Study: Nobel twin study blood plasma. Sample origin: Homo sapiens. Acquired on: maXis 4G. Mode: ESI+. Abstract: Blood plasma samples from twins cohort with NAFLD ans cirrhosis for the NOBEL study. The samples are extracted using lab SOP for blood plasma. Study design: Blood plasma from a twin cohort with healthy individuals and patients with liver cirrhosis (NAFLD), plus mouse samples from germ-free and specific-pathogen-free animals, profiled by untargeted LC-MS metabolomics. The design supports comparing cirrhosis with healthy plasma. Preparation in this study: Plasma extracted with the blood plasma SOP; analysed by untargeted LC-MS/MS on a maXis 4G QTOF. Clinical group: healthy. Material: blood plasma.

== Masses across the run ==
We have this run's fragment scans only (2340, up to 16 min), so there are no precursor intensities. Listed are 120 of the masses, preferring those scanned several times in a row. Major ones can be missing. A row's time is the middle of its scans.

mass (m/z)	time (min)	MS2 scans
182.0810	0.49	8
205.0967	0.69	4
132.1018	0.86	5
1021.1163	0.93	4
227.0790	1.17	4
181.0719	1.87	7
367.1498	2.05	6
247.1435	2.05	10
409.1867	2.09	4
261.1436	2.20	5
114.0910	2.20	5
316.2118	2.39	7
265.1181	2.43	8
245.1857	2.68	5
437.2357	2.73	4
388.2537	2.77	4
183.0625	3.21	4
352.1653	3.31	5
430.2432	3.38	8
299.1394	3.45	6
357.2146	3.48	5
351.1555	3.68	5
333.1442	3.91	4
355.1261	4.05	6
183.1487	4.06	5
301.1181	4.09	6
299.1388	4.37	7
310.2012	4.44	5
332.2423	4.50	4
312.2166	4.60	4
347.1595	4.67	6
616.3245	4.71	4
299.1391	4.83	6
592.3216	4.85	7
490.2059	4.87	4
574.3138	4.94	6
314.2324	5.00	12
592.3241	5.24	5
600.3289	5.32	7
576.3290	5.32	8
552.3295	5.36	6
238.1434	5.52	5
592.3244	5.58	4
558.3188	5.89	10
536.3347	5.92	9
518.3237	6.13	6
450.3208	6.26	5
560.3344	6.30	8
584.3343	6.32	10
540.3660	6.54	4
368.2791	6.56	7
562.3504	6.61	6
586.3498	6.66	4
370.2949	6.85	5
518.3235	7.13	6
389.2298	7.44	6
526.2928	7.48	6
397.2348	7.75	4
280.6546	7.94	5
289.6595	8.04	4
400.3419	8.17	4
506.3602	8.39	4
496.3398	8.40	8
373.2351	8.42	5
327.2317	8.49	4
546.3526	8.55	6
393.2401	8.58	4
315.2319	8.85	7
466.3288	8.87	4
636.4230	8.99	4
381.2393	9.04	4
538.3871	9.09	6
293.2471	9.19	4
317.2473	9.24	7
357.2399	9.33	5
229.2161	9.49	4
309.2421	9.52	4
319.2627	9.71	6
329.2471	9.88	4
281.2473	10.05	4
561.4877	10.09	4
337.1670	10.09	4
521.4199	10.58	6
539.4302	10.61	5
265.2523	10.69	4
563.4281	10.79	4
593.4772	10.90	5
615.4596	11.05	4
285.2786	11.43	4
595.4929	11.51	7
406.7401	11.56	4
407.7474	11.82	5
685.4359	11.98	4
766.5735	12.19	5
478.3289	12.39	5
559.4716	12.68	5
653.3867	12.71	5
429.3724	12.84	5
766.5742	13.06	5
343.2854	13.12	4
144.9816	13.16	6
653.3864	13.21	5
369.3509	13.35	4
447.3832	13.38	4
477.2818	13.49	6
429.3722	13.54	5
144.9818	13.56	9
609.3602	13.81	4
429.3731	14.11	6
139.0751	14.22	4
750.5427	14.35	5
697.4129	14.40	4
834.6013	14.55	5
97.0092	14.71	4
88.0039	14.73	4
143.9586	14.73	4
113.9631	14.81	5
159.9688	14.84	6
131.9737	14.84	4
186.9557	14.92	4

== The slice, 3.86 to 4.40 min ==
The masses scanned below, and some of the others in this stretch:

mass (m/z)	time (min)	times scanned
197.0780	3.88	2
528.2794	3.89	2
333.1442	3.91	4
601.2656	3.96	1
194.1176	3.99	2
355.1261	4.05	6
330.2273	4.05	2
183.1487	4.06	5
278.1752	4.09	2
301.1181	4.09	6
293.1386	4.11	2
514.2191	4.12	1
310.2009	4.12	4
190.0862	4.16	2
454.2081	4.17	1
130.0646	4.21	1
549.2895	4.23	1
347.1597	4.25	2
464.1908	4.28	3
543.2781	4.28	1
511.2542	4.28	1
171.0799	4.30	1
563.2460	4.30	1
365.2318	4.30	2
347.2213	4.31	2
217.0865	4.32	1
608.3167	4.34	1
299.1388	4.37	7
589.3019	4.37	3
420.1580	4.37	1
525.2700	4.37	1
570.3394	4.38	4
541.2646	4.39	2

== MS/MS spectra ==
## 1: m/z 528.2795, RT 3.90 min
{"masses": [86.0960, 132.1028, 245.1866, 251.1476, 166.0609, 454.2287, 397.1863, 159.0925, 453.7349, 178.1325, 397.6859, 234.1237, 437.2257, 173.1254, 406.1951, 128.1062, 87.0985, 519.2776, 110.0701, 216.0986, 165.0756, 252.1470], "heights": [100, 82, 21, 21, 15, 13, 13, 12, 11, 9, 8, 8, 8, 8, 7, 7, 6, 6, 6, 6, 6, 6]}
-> Low-mass fragments fit 110.0701 C5H8N3+, 86.0960 C5H12N+. Often a marker: 86.0960 (leucine or isoleucine immonium); isomers are possible. No formula scored well. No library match.

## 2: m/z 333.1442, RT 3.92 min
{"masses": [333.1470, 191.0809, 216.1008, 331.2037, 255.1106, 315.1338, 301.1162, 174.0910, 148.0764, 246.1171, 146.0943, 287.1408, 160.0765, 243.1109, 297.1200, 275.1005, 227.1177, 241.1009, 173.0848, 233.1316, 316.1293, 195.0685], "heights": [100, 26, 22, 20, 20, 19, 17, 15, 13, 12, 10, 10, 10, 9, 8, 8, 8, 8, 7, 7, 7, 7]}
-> Neutral losses: H2O to 315.1338, CH4O to 301.1162. No formula scored well. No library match.

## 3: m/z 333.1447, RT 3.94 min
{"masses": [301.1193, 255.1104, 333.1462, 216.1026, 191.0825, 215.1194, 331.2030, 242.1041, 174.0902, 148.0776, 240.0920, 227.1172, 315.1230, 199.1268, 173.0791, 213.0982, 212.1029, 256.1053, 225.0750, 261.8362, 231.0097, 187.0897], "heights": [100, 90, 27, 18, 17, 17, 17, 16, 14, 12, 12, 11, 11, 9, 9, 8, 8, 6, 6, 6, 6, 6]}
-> Ion formula probably C17H21N2O5+.

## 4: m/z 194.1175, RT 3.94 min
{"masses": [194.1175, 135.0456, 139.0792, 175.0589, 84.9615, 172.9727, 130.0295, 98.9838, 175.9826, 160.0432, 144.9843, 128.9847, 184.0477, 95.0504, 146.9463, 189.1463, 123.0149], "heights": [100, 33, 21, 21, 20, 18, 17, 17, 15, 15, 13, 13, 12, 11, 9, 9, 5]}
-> Ion formula probably C11H16NO2+. A better scan would help confirm this. Some main peaks are unassigned, so the spectrum may be mixed.

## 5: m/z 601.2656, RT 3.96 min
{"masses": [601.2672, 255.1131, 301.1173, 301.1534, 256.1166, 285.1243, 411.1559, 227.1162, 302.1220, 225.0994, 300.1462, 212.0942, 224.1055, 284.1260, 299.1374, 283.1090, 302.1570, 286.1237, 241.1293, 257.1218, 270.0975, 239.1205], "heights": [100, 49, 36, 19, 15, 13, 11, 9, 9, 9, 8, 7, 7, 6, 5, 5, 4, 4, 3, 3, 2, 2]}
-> C33H37N4O7+; most likely C33H36N4O7 as [M+H]+. No structure assigned. (p = 0.91).
Peak assignments:
- m/z 601.2672 C33H37N4O7+ precursor
- m/z 301.1534 C17H21N2O3+
- m/z 301.1173 C16H17N2O4+
- m/z 300.1462 C17H20N2O3+•
- m/z 299.1374 C17H19N2O3+
- m/z 285.1243 C19H15N3+•
- m/z 283.1090 C19H13N3+•
- m/z 270.0975 C12H16NO6+
- m/z 255.1131 C15H15N2O2+
- m/z 241.1293 C10H17N4O3+
- m/z 227.1162 C14H15N2O+
- m/z 225.0994 C11H15NO4+•
- m/z 224.1055 C15H14NO+
- m/z 212.0942 C13H12N2O+•

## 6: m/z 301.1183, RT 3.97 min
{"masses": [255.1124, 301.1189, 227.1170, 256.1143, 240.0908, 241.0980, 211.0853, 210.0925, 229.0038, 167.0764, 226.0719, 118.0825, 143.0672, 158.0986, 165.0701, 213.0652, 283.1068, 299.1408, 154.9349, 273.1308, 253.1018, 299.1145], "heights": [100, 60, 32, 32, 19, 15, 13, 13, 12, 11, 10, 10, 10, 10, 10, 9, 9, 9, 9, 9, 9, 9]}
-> C16H17N2O4+; most likely C16H16N2O4 as [M+H]+. No structure assigned. (p = 0.78).
Peak assignments:
- m/z 301.1189 C16H17N2O4+ precursor
- m/z 283.1068 C16H15N2O3+ loss of H2O
- m/z 255.1124 C15H15N2O2+ loss of CH2O2
- m/z 227.1170 C14H15N2O+ loss of C2H2O3
- m/z 226.0719 C13H10N2O2+•
- m/z 213.0652 C12H9N2O2+ loss of C4H8O2
- m/z 211.0853 C13H11N2O+ loss of C3H6O3
- m/z 165.0701 C13H9+ loss of C3H8N2O4

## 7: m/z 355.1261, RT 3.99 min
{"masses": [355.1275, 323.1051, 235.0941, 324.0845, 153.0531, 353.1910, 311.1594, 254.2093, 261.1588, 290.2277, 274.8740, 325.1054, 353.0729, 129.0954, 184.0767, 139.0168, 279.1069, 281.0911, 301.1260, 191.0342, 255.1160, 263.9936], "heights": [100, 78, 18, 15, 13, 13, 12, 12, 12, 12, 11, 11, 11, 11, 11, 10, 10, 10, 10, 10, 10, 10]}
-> Ion formula probably C17H20N2NaO5+. This ion alone may not settle the call.

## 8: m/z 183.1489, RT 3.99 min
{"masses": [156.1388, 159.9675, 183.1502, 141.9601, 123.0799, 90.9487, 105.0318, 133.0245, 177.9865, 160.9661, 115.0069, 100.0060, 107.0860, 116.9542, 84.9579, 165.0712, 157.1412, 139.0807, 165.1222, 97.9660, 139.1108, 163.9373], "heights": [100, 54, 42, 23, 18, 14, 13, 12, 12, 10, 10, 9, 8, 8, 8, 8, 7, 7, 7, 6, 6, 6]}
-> The ion is C10H19N2O+. A better scan would help confirm this.

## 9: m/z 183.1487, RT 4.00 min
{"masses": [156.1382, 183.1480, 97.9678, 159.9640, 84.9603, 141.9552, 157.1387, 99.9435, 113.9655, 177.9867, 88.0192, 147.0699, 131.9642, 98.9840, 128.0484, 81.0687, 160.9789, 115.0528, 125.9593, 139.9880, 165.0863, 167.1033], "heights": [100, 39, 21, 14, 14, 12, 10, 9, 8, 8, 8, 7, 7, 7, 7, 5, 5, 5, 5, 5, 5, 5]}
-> Ion formula probably C10H19N2O+. (p = 0.56).
Peak assignments:
- m/z 183.1480 C10H19N2O+ precursor
- m/z 156.1382 C9H18NO+ loss of HCN
- m/z 81.0687 C6H9+ loss of C4H10N2O

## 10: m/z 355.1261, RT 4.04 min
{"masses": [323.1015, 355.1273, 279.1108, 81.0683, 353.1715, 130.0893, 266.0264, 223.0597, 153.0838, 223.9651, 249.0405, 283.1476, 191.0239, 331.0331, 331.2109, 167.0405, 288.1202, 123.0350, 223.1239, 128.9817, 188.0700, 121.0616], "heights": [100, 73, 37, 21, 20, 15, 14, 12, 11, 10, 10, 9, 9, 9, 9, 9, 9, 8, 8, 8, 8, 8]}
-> Ion formula probably C17H20N2NaO5+. A better scan would help confirm this.

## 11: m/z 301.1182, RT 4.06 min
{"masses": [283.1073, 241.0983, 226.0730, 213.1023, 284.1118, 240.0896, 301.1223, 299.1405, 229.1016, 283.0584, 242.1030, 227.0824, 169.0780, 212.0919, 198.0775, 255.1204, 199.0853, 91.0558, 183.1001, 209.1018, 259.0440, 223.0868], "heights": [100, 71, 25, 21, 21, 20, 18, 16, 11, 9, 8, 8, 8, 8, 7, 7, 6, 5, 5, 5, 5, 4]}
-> C16H17N2O4+; most likely C16H16N2O4 as [M+H]+. No structure assigned. (p = 0.82).
Peak assignments:
- m/z 283.1073 C16H15N2O3+ loss of H2O
- m/z 240.0896 C14H12N2O2+•
- m/z 226.0730 C13H10N2O2+•
- m/z 223.0868 C14H11N2O+ loss of C2H6O3
- m/z 213.1023 C13H13N2O+ loss of C3H4O3
- m/z 212.0919 C10H14NO4+ loss of C6H3N
- m/z 199.0853 C12H11N2O+ loss of C4H6O3

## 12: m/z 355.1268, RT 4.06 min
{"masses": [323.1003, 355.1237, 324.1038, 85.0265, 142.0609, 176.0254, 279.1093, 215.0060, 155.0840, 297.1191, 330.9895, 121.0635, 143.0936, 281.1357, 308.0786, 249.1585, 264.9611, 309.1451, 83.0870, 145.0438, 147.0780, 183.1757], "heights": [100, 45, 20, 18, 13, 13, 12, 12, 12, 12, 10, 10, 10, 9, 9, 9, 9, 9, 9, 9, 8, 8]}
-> Ion formula probably C17H20N2NaO5+. A better scan would help confirm this. (p = 0.75).
Peak assignments:
- m/z 355.1237 C17H20N2NaO5+ precursor
- m/z 323.1003 C16H16N2NaO4+ loss of CH4O
- m/z 297.1191 C15H18N2NaO3+ loss of C2H2O2
- m/z 279.1093 C15H16N2NaO2+ loss of C2H4O3
- m/z 147.0780 C8H12NaO+
- m/z 121.0635 C8H9O+
- m/z 85.0265 C2H6NaO2+

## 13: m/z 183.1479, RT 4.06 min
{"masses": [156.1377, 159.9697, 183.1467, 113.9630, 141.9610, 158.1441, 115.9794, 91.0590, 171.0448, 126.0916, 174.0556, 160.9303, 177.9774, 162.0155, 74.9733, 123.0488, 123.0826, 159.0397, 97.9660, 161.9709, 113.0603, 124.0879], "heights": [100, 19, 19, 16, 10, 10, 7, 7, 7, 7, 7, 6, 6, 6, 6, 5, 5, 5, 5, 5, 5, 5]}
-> C10H19N2O+; most likely C10H18N2O as [M+H]+. No structure assigned. (p = 0.85).
Peak assignments:
- m/z 183.1467 C10H19N2O+ precursor
- m/z 156.1377 C9H18NO+ loss of HCN
- m/z 126.0916 C7H12NO+ loss of C3H7N

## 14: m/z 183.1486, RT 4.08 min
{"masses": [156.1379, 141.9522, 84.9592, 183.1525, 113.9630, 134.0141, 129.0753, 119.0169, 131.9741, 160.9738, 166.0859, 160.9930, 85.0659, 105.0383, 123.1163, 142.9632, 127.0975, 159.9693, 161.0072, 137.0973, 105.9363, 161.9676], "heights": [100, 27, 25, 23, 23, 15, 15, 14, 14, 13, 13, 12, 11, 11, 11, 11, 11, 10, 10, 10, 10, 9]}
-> Ion formula probably C10H19N2O+. Some main peaks are unassigned, so the spectrum may be mixed.

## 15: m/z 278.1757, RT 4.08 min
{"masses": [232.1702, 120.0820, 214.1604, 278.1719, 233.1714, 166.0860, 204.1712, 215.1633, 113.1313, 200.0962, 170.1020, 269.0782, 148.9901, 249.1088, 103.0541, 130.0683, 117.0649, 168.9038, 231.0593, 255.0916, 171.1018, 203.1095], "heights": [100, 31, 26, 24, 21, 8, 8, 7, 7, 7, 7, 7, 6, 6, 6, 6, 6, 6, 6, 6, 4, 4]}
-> The ion is C16H24NO3+. A better scan would help confirm this.

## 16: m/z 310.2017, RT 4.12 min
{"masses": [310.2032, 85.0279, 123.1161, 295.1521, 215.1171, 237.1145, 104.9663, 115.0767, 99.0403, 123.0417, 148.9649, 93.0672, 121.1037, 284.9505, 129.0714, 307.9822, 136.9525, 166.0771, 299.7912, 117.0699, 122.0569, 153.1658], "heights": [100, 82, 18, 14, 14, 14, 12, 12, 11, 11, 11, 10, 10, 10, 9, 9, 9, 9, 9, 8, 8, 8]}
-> Low-mass fragments fit 123.1161 C9H15+, 117.0699 C9H9+, 85.0279 C4H5O2+. No formula scored well. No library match.

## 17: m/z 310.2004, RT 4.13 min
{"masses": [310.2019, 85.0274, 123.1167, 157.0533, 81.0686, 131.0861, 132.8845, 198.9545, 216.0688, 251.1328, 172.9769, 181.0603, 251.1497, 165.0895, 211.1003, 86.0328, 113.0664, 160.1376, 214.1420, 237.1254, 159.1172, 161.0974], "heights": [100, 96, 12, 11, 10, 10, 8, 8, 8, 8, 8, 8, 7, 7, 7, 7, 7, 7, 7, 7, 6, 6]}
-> Ion formula probably C17H28NO4+. (p = 0.88).
Peak assignments:
- m/z 310.2019 C17H28NO4+ precursor
- m/z 214.1420 C11H20NO3+ loss of C6H8O
- m/z 165.0895 C10H13O2+ loss of C7H15NO2
- m/z 159.1172 C12H15+ loss of C5H13NO4
- m/z 131.0861 C10H11+ loss of C7H17NO4
- m/z 123.1167 C9H15+ loss of C8H13NO4
- m/z 85.0274 C4H5O2+

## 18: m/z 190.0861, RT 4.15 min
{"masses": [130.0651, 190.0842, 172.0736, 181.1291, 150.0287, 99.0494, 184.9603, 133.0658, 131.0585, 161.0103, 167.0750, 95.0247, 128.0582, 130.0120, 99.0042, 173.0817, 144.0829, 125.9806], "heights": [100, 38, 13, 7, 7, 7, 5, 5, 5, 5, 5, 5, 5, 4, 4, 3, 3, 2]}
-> C11H12NO2+; most likely C11H11NO2 as [M+H]+. No structure assigned. A better scan would help confirm this. (p = 0.90).
Peak assignments:
- m/z 190.0842 C11H12NO2+ precursor
- m/z 130.0651 C9H8N+ loss of C2H4O2

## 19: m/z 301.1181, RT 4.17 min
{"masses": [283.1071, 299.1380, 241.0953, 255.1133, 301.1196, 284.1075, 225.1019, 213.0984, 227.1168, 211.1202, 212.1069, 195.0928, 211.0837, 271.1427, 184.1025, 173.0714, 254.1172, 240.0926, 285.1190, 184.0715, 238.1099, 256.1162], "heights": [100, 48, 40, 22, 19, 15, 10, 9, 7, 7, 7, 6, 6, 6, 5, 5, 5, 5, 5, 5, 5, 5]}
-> C16H17N2O4+; most likely C16H16N2O4 as [M+H]+. No structure assigned. (p = 0.85).
Peak assignments:
- m/z 301.1196 C16H17N2O4+ precursor
- m/z 283.1071 C16H15N2O3+ loss of H2O
- m/z 255.1133 C15H15N2O2+ loss of CH2O2
- m/z 241.0953 C14H13N2O2+ loss of C2H4O2
- m/z 227.1168 C14H15N2O+ loss of C2H2O3
- m/z 225.1019 C14H13N2O+ loss of C2H4O3
- m/z 212.1069 C14H14NO+ loss of C2H3NO3

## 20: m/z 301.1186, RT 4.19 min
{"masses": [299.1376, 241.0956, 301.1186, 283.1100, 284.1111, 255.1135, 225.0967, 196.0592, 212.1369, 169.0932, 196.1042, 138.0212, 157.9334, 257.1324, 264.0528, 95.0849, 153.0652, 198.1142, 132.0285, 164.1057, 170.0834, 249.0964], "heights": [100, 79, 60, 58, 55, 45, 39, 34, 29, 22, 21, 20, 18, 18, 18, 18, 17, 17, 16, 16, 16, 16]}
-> Ion formula probably C16H17N2O4+.

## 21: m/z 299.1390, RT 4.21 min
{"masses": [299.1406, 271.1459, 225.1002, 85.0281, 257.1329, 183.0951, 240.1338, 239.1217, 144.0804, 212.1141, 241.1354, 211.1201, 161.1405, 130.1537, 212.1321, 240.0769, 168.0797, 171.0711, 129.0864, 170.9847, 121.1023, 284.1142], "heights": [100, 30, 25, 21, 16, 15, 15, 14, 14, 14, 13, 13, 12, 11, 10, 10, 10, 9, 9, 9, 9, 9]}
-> Low-mass fragments fit 144.0804 C10H10N+, 85.0281 C4H5O2+. No formula scored well. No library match.

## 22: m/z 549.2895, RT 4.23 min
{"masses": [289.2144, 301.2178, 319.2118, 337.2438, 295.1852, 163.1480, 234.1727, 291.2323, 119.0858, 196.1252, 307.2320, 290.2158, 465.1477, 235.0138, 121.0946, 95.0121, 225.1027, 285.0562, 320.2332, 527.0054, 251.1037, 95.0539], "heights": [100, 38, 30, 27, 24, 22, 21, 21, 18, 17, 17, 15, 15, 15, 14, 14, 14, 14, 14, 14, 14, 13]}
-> Low-mass fragments fit 163.1480 C12H19+, 119.0858 C9H11+, 95.0121 C5H3O2+. No formula scored well. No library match.

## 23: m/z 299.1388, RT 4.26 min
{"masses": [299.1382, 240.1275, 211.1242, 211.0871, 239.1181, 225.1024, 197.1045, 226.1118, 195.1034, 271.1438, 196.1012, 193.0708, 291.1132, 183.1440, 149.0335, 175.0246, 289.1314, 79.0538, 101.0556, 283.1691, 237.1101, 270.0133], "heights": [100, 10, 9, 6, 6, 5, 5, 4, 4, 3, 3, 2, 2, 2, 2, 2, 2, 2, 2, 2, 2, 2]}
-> C17H19N2O3+; most likely C17H18N2O3 as [M+H]+. No structure assigned.

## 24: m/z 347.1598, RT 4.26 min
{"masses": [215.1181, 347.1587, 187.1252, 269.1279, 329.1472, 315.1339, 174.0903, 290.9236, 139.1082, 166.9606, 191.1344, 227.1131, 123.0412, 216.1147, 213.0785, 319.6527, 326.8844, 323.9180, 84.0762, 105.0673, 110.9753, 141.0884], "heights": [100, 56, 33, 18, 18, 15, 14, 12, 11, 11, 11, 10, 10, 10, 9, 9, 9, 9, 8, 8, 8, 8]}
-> Ion formula probably C18H23N2O5+. (p = 0.53).
Peak assignments:
- m/z 347.1587 C18H23N2O5+ precursor
- m/z 329.1472 C18H21N2O4+ loss of H2O
- m/z 315.1339 C17H19N2O4+ loss of CH4O
- m/z 269.1279 C16H17N2O2+ loss of C2H6O3
- m/z 215.1181 C13H15N2O+ loss of C5H8O4
- m/z 174.0903 C11H12NO+ loss of C7H11NO4

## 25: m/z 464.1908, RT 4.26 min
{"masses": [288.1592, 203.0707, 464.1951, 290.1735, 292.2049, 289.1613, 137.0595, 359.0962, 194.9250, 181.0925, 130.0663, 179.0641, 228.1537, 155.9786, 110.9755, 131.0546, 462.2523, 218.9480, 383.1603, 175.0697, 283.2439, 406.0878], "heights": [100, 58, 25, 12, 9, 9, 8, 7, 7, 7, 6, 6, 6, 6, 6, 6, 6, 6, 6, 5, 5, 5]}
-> Ion formula probably C23H30NO9+. (p = 0.80).
Possible structures for C23H29NO9 [M+H]+ (probability):
- CN1CCC23c4c5ccc(O)c4OC2C(OC2OC(C(=O)O)C(O)C(O)C2O)CCC3C1C5: 0.15
- CN1CCC23C4=C5CCC(OC6OC(C(=O)O)C(O)C(O)C6O)=C4OC2C(O)C=CC3C1C5: 0.03
- not listed: 0.82
Peak assignments:
- m/z 464.1951 C23H30NO9+ precursor
- m/z 290.1735 C17H24NO3+ loss of C6H6O6
- m/z 288.1592 C17H22NO3+ loss of C6H8O6
- m/z 137.0595 C8H9O2+

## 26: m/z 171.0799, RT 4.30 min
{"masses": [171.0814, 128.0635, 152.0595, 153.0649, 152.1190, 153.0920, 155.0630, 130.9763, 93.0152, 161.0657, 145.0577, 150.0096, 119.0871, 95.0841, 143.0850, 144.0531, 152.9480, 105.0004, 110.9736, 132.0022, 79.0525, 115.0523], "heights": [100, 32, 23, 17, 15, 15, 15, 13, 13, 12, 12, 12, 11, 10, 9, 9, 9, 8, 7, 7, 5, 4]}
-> C12H11O+; most likely C12H10O as [M+H]+. No structure assigned. Some main peaks are unassigned, so the spectrum may be mixed.

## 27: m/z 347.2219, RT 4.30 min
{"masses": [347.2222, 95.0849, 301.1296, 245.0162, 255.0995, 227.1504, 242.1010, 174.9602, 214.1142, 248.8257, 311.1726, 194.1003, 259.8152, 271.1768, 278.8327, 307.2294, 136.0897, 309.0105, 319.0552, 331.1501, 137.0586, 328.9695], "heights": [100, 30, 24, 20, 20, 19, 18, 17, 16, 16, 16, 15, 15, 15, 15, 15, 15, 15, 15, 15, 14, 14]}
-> Ion formula probably C21H31O4+. Some main peaks are unassigned, so the spectrum may be mixed.

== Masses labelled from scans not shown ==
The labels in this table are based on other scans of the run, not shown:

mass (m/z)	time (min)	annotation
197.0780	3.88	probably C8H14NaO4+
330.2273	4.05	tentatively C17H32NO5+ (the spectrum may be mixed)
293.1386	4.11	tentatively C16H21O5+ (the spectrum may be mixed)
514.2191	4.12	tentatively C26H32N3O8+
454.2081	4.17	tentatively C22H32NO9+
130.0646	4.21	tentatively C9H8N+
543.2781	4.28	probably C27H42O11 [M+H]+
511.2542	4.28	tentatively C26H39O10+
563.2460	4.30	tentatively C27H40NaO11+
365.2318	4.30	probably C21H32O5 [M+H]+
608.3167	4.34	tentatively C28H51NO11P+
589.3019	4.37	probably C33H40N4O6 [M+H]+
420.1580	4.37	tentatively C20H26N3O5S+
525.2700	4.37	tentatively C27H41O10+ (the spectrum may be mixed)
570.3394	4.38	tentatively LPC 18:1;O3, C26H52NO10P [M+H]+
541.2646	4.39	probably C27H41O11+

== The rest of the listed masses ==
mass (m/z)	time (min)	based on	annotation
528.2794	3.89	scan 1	unassigned
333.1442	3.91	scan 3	tentatively C17H21N2O5+
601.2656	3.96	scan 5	probably C33H36N4O7 [M+H]+
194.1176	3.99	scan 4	tentatively C11H16NO2+ (the spectrum may be mixed)
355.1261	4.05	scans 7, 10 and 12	tentatively C17H20N2NaO5+
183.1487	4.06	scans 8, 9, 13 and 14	probably C10H18N2O [M+H]+
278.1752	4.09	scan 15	probably C16H24NO3+
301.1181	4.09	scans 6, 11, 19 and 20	probably C16H16N2O4 [M+H]+
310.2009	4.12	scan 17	tentatively C17H28NO4+
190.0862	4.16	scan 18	probably C11H11NO2 [M+H]+
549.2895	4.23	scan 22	unassigned
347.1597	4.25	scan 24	tentatively C18H23N2O5+
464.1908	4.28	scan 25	tentatively C23H30NO9+
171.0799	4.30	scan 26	probably C12H10O [M+H]+ (the spectrum may be mixed)
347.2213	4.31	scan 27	tentatively C21H31O4+ (the spectrum may be mixed)
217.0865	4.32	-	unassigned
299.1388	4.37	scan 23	probably C17H18N2O3 [M+H]+